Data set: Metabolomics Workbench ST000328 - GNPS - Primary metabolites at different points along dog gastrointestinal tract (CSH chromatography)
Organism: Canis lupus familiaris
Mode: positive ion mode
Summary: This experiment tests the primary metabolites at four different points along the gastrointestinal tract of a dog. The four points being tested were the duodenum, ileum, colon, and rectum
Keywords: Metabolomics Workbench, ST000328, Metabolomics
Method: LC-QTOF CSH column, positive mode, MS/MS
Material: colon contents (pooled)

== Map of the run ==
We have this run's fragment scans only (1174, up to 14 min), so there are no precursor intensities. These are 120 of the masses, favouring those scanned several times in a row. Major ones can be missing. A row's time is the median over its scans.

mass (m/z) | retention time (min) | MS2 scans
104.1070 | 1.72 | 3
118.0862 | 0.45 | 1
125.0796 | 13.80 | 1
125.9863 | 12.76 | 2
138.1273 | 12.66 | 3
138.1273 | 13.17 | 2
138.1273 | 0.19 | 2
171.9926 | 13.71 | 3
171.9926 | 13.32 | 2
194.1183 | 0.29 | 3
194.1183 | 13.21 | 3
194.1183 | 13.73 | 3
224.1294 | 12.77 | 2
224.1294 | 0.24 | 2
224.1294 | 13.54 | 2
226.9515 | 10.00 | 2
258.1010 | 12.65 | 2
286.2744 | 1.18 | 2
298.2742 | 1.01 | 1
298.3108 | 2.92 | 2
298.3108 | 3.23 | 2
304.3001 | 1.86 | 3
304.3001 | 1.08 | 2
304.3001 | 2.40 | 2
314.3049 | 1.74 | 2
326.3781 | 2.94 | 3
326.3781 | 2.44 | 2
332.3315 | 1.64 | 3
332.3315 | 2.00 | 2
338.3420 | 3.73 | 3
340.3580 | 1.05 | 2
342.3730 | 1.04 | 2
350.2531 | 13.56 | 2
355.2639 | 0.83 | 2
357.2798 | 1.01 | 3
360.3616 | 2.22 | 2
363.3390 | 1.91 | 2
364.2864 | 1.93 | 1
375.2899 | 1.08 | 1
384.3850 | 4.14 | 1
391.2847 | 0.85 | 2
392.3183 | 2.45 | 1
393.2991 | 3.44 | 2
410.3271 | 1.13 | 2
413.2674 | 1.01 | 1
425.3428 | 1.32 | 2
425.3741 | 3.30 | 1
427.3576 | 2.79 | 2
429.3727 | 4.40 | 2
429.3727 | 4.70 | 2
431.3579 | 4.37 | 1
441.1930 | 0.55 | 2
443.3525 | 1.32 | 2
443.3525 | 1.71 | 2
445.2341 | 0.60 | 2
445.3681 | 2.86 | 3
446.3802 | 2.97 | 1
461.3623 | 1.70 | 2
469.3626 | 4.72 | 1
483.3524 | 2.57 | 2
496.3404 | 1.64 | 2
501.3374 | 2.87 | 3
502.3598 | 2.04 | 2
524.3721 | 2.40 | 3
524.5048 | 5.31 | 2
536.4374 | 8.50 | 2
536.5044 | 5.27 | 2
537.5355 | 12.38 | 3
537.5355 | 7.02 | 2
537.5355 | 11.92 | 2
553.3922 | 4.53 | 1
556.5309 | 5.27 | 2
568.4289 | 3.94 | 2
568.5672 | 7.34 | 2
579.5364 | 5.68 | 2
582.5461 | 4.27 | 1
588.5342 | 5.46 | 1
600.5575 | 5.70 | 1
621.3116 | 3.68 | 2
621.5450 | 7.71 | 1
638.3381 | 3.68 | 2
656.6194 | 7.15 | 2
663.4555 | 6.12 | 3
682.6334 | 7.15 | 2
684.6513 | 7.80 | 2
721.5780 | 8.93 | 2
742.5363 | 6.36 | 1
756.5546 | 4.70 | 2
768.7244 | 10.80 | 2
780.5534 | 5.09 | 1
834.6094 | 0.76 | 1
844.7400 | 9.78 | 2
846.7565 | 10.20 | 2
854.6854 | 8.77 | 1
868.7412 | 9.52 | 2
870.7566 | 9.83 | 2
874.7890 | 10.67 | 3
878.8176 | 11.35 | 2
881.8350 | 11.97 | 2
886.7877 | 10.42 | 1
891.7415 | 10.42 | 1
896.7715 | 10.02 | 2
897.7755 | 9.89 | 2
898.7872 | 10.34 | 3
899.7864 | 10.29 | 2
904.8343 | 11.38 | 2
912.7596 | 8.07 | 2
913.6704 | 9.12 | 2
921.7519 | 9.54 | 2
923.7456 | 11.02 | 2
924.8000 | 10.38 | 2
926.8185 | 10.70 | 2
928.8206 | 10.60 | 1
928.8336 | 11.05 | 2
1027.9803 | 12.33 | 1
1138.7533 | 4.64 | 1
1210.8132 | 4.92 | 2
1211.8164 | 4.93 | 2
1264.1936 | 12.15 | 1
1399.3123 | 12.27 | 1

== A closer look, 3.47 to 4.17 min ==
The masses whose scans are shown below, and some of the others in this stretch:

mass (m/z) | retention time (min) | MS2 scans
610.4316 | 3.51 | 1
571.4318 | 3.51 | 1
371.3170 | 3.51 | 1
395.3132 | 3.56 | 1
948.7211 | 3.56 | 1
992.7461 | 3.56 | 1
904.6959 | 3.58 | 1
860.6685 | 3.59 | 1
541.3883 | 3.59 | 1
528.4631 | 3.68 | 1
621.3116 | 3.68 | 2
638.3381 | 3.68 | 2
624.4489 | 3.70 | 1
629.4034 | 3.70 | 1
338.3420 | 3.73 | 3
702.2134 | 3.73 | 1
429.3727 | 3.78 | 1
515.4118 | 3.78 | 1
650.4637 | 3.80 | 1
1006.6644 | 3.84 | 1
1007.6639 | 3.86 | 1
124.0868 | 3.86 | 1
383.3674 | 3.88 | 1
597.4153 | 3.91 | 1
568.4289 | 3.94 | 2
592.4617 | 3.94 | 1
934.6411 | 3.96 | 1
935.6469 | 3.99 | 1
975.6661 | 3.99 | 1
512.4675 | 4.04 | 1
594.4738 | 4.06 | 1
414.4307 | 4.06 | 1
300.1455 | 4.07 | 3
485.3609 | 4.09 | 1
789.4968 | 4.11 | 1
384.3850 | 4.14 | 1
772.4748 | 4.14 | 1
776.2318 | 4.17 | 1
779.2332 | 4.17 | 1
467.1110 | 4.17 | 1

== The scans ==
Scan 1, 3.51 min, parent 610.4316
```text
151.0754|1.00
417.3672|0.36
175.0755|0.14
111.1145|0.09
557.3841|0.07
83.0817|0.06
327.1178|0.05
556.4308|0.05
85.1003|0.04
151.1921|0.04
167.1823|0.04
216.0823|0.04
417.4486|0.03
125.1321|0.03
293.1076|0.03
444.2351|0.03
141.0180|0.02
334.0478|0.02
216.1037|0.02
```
C34H60NO8+; most likely C34H56O8 as [M+NH4]+. No structure assigned. Confidence 0.95. Class: Prenol lipids.
Ranked candidates for C34H56O8 [M+NH4]+: Cc1c(OC2OC(C(=O)O)C(O)C(O)C2O)cc2c(c1C)OC(C)(CCCC(C)CCCC(C)CCCC(C)C)CC2 (in silico), p=18% | Cc1cc(OC2OC(C(=O)O)C(O)C(O)C2O)c(C)c2c1OC(C)(CCCC(C)CCCC(C)CCCC(C)C)CC2 (in silico), p=3% | something else, p=79%
Peak assignments: 557.3841 C34H53O6+ loss of 2 H2O + NH3 | 175.0755 C11H11O2+ | 151.0754 C9H11O2+ | 85.1003 C6H13+

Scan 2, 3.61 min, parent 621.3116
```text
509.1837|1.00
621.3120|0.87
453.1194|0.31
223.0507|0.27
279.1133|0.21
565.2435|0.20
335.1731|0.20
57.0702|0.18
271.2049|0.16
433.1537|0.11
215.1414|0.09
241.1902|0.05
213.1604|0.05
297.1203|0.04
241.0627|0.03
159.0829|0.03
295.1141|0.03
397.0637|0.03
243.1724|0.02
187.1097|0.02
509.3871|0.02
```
C33H51O7P2+; most likely C33H50O7P2 as [M+H]+. No structure assigned. Confidence 0.94.
Peak assignments: 621.3120 C33H51O7P2+ (precursor) | 565.2435 C29H43O7P2+ loss of C4H8 | 509.1837 C25H35O7P2+ | 453.1194 C21H27O7P2+ | 433.1537 C19H31O7P2+ | 335.1731 C12H33O6P2+ | 271.2049 C19H27O+ | 223.0507 C11H12O3P+ | 215.1414 C15H19O+ | 57.0702 C4H9+

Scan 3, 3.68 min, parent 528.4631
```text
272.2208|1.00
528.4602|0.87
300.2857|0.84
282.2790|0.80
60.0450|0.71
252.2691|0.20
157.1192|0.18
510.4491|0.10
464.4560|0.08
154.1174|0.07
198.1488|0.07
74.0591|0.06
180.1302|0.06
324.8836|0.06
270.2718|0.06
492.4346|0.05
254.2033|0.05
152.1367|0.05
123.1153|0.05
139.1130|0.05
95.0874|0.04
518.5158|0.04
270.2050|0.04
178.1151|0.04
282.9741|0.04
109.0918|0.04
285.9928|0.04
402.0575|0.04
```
Tentatively the lipid Cer 31:1;O4 (C31H61NO5, [M+H]+). Confidence 0.58.
Peak assignments: 528.4602 C31H62NO5+ (precursor) | 510.4491 C31H60NO4+ loss of H2O | 282.2790 C18H36NO+ | 272.2208 C15H30NO3+ | 252.2691 C17H34N+ | 198.1488 C11H20NO2+ | 74.0591 C3H8NO+ | 60.0450 C2H6NO+

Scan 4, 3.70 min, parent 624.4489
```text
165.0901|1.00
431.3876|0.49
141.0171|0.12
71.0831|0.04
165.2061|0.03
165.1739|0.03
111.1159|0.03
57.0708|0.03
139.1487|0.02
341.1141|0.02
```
C35H62NO8+; most likely C35H58O8 as [M+NH4]+. No structure assigned. Confidence 0.99.
Ranked candidates for C35H58O8 [M+NH4]+: Cc1c(C)c2c(c(C)c1OC1OC(C(=O)O)C(O)C(O)C1O)CCC(C)(CCCC(C)CCCC(C)CCCC(C)C)O2 (in silico), p=21% | something else, p=79%
Peak assignments: 431.3876 C29H51O2+ | 165.0901 C10H13O2+ | 141.0171 C6H5O4+

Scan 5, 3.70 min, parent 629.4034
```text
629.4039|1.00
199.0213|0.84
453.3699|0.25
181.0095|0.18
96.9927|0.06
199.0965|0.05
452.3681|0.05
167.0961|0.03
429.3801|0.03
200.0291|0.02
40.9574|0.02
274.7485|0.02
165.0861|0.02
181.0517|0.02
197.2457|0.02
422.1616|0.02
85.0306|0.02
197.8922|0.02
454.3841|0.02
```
Comes out with scan 4, and the two masses fit one molecule, C35H58O8, as [M+NH4]+ there and [M+Na]+ here. That would make the ion C35H58NaO8+.
Ranked candidates for C35H58O8 [M+Na]+: Cc1c(C)c2c(c(C)c1OC1OC(C(=O)O)C(O)C(O)C1O)CCC(C)(CCCC(C)CCCC(C)CCCC(C)C)O2 (in silico), p=14% | something else, p=86%
Peak assignments: 629.4039 C35H58NaO8+ (precursor) | 453.3699 C29H50NaO2+ | 199.0965 C10H15O4+ | 199.0213 C6H8NaO6+ | 181.0095 C6H6NaO5+ | 96.9927 C4HO3+

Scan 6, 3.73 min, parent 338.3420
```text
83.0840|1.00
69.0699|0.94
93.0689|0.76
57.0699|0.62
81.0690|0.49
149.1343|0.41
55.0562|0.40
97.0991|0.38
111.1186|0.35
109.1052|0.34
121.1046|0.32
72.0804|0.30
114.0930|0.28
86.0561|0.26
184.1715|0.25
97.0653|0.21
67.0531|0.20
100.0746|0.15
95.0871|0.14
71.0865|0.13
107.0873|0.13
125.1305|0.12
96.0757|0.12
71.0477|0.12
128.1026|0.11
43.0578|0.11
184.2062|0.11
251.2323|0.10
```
Composition C22H44NO+; not identified further. A better scan would help confirm this. Much of the strong signal is not assigned to this ion.

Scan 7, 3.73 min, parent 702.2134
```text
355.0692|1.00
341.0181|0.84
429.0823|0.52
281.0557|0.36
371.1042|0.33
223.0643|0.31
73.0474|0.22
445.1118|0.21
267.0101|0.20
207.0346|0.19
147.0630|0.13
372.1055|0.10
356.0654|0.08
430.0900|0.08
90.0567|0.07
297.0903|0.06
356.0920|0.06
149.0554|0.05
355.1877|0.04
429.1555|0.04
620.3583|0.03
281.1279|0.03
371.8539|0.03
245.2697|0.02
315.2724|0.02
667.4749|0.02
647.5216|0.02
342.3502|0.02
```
Likely siloxane background ion. Confidence 0.95.

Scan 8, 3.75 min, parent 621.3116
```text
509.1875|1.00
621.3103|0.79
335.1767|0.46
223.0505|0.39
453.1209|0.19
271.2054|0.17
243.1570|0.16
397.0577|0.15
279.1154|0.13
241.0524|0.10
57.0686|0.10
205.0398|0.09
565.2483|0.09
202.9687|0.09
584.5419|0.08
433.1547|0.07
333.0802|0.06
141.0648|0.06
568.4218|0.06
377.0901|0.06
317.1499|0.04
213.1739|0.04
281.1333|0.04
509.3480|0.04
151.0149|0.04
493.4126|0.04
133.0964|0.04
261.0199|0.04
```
Ion formula probably C33H51O7P2+. Confidence 0.55.
Ranked candidates for C33H50O7P2 [M+H]+: CC(C)(C)c1ccc(OP2OCC3(CO2)COP(=O)(Oc2ccc(C(C)(C)C)cc2C(C)(C)C)OC3)c(C(C)(C)C)c1, p=7% | CC(C)(C)c1ccc(OP2OCC3(CO2)COP(Oc2c(O)cc(C(C)(C)C)cc2C(C)(C)C)OC3)c(C(C)(C)C)c1 (in silico), p=5% | something else, p=88%
Peak assignments: 621.3103 C33H51O7P2+ (precursor) | 565.2483 C29H43O7P2+ loss of C4H8 | 509.1875 C25H35O7P2+ | 453.1209 C21H27O7P2+ | 433.1547 C19H31O7P2+ | 397.0577 C17H19O7P2+ | 377.0901 C15H23O7P2+ | 281.1333 C22H17+ | 271.2054 C19H27O+ | 243.1570 C13H23O4+ | 151.0149 C4H8O4P+

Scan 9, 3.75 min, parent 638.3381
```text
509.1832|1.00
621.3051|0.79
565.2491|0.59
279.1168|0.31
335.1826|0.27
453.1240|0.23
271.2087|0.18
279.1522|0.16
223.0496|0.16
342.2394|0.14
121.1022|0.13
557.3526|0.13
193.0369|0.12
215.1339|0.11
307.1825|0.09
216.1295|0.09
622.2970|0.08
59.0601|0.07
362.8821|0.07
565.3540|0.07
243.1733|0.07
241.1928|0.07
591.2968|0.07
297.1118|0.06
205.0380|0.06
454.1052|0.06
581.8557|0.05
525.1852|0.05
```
Elutes with scan 2, and the two masses fit one molecule, C33H50O7P2, as [M+H]+ there and [M+NH4]+ here. The ion is then C33H54NO7P2+.
Ranked candidates for C33H50O7P2 [M+NH4]+: CC(C)(C)c1ccc(OP2OCC3(CO2)COP(=O)(Oc2ccc(C(C)(C)C)cc2C(C)(C)C)OC3)c(C(C)(C)C)c1, p=39% | something else, p=61%
Peak assignments: 621.3051 C33H51O7P2+ loss of NH3 | 591.2968 C32H49O6P2+ loss of CH5NO | 565.2491 C29H43O7P2+ loss of C4H11N | 509.1832 C25H35O7P2+ | 453.1240 C21H27O7P2+ | 297.1118 C18H17O4+ | 279.1168 C22H15+ | 243.1733 C17H23O+ | 223.0496 C4H17O6P2+ | 205.0380 C4H15O5P2+ | 193.0369 C9H7NO4+•

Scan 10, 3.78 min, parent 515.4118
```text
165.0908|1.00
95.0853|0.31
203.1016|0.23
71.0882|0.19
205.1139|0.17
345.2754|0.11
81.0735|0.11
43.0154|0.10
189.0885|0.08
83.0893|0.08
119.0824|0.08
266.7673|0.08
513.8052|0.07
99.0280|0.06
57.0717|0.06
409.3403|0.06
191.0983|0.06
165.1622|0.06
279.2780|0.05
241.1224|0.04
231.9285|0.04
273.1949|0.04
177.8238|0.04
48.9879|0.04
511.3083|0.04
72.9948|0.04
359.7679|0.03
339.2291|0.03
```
Composition C33H55O4+; not identified further. Confidence 0.90.
Peak assignments: 241.1224 C16H17O2+ | 165.0908 C10H13O2+ | 95.0853 C7H11+

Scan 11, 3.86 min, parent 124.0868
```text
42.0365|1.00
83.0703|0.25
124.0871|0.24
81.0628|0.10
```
Ion formula probably C6H10N3+. Much of the strong signal is not assigned to this ion.

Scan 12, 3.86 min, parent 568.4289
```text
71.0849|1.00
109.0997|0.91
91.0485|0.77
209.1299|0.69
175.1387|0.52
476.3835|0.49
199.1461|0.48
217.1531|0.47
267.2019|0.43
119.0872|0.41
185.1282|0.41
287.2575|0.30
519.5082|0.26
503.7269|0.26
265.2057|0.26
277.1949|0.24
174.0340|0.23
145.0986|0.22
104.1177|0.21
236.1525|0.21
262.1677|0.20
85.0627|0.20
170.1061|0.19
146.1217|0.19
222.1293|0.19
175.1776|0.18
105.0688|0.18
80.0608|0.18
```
Fragments with one fitting formula: 104.1177 C4H14N3+, 71.0849 C5H11+.

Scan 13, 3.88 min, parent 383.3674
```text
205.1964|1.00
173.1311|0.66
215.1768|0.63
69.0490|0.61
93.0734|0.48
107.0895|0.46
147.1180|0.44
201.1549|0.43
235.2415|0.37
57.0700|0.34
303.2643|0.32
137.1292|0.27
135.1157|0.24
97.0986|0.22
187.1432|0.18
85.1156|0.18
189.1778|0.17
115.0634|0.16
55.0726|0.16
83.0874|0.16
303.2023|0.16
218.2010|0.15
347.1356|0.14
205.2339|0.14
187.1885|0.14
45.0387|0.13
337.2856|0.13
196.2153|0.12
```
Ion formula probably C28H47+. Much of the strong signal is not assigned to this ion.

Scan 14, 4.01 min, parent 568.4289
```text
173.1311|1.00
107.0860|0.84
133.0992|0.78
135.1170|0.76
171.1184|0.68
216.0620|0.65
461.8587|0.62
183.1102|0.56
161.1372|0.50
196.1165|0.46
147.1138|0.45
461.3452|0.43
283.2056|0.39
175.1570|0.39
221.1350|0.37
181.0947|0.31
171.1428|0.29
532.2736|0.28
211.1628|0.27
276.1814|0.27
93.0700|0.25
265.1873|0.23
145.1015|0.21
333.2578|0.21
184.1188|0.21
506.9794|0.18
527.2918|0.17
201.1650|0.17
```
Fragments with one fitting formula: 145.1015 C11H13+, 135.1170 C10H15+, 107.0860 C8H11+, 93.0700 C7H9+.

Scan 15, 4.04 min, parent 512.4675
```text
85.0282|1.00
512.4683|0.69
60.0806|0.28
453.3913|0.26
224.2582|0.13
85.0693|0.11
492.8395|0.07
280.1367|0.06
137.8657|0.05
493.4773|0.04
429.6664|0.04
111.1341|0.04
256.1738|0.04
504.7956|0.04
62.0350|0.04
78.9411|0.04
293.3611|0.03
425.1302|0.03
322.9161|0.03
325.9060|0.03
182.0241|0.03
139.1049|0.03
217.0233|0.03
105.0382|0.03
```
acylcarnitine; CAR 24:0; C31H61NO4; [M+H]+. The spectrum gives chain length, not branching or attachment site.
Peak assignments: 512.4683 C31H62NO4+ (precursor) | 453.3913 C28H53O4+ loss of C3H9N | 85.0282 C4H5O2+ | 60.0806 C3H10N+

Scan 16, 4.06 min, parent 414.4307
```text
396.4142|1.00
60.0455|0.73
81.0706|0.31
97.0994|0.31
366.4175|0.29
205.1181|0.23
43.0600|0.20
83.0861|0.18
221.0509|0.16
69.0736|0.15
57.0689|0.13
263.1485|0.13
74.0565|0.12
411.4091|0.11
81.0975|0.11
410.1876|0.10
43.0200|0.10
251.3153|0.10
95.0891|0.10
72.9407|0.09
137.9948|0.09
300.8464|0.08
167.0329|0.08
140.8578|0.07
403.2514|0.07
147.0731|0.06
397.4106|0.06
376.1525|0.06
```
Fragments with one fitting formula: 83.0861 C6H11+, 81.0706 C6H9+, 57.0689 C4H9+.

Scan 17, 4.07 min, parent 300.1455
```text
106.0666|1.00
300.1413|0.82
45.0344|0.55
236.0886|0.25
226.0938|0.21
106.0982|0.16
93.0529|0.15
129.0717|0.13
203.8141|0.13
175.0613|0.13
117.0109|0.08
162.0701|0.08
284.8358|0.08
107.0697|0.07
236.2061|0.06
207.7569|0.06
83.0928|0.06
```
Fragments with one fitting formula: 106.0982 C3H12N3O+, 45.0344 C2H5O+.

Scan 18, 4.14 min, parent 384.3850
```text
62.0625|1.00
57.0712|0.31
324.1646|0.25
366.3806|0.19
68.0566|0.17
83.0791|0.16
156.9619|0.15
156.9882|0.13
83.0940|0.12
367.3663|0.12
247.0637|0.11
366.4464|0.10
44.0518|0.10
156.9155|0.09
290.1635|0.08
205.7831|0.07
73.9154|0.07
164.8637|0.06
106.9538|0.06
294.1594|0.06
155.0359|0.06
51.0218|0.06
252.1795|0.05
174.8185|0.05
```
Ion formula probably C24H50NO2+. Much of the strong signal is not assigned to this ion.

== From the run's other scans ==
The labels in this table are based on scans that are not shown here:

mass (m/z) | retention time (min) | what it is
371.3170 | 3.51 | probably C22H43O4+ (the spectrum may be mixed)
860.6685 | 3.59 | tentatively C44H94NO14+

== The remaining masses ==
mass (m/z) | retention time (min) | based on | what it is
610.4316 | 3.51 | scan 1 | probably C34H56O8 [M+NH4]+
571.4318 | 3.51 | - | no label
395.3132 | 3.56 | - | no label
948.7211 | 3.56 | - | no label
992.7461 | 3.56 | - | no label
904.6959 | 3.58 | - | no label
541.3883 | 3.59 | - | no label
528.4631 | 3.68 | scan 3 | tentatively Cer 31:1;O4, C31H61NO5 [M+H]+
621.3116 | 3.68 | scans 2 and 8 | probably C33H50O7P2 [M+H]+
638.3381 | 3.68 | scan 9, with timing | probably [M+NH4]+ of the molecule that gives 621.3116 (C33H50O7P2)
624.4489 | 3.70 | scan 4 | probably C35H58O8 [M+NH4]+
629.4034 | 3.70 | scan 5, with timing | probably [M+Na]+ of the molecule that gives 624.4489 (C35H58O8)
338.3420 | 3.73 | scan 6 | probably C22H44NO+ (the spectrum may be mixed)
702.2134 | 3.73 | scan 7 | probably a siloxane background ion
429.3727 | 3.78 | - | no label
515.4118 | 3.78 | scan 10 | C33H55O4+
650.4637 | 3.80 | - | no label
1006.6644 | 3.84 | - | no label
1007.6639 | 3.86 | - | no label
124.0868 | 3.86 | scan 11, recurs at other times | tentatively C6H10N3+ (the spectrum may be mixed) (perhaps background, or a peak's tail)
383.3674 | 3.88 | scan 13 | tentatively C28H47+ (the spectrum may be mixed)
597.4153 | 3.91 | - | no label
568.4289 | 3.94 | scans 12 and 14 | no label
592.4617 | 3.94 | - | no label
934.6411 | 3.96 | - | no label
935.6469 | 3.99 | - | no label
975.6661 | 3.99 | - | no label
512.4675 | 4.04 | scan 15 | CAR 24:0, C31H61NO4 [M+H]+
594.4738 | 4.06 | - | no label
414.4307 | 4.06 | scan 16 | no label
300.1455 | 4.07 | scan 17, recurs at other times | no label (perhaps background, or a peak's tail)
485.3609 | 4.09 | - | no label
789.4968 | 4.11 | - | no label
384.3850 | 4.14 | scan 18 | tentatively C24H50NO2+ (the spectrum may be mixed)
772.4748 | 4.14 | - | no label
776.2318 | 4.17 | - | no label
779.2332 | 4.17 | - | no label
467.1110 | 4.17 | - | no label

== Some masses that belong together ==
- At 3.68 min, 2 masses probably come from one molecule, C33H50O7P2: 621.3116 [M+H]+ and 638.3381 [M+NH4]+.
- At 3.70 min, 2 masses probably come from one molecule, C35H58O8: 624.4489 [M+NH4]+ and 629.4034 [M+Na]+.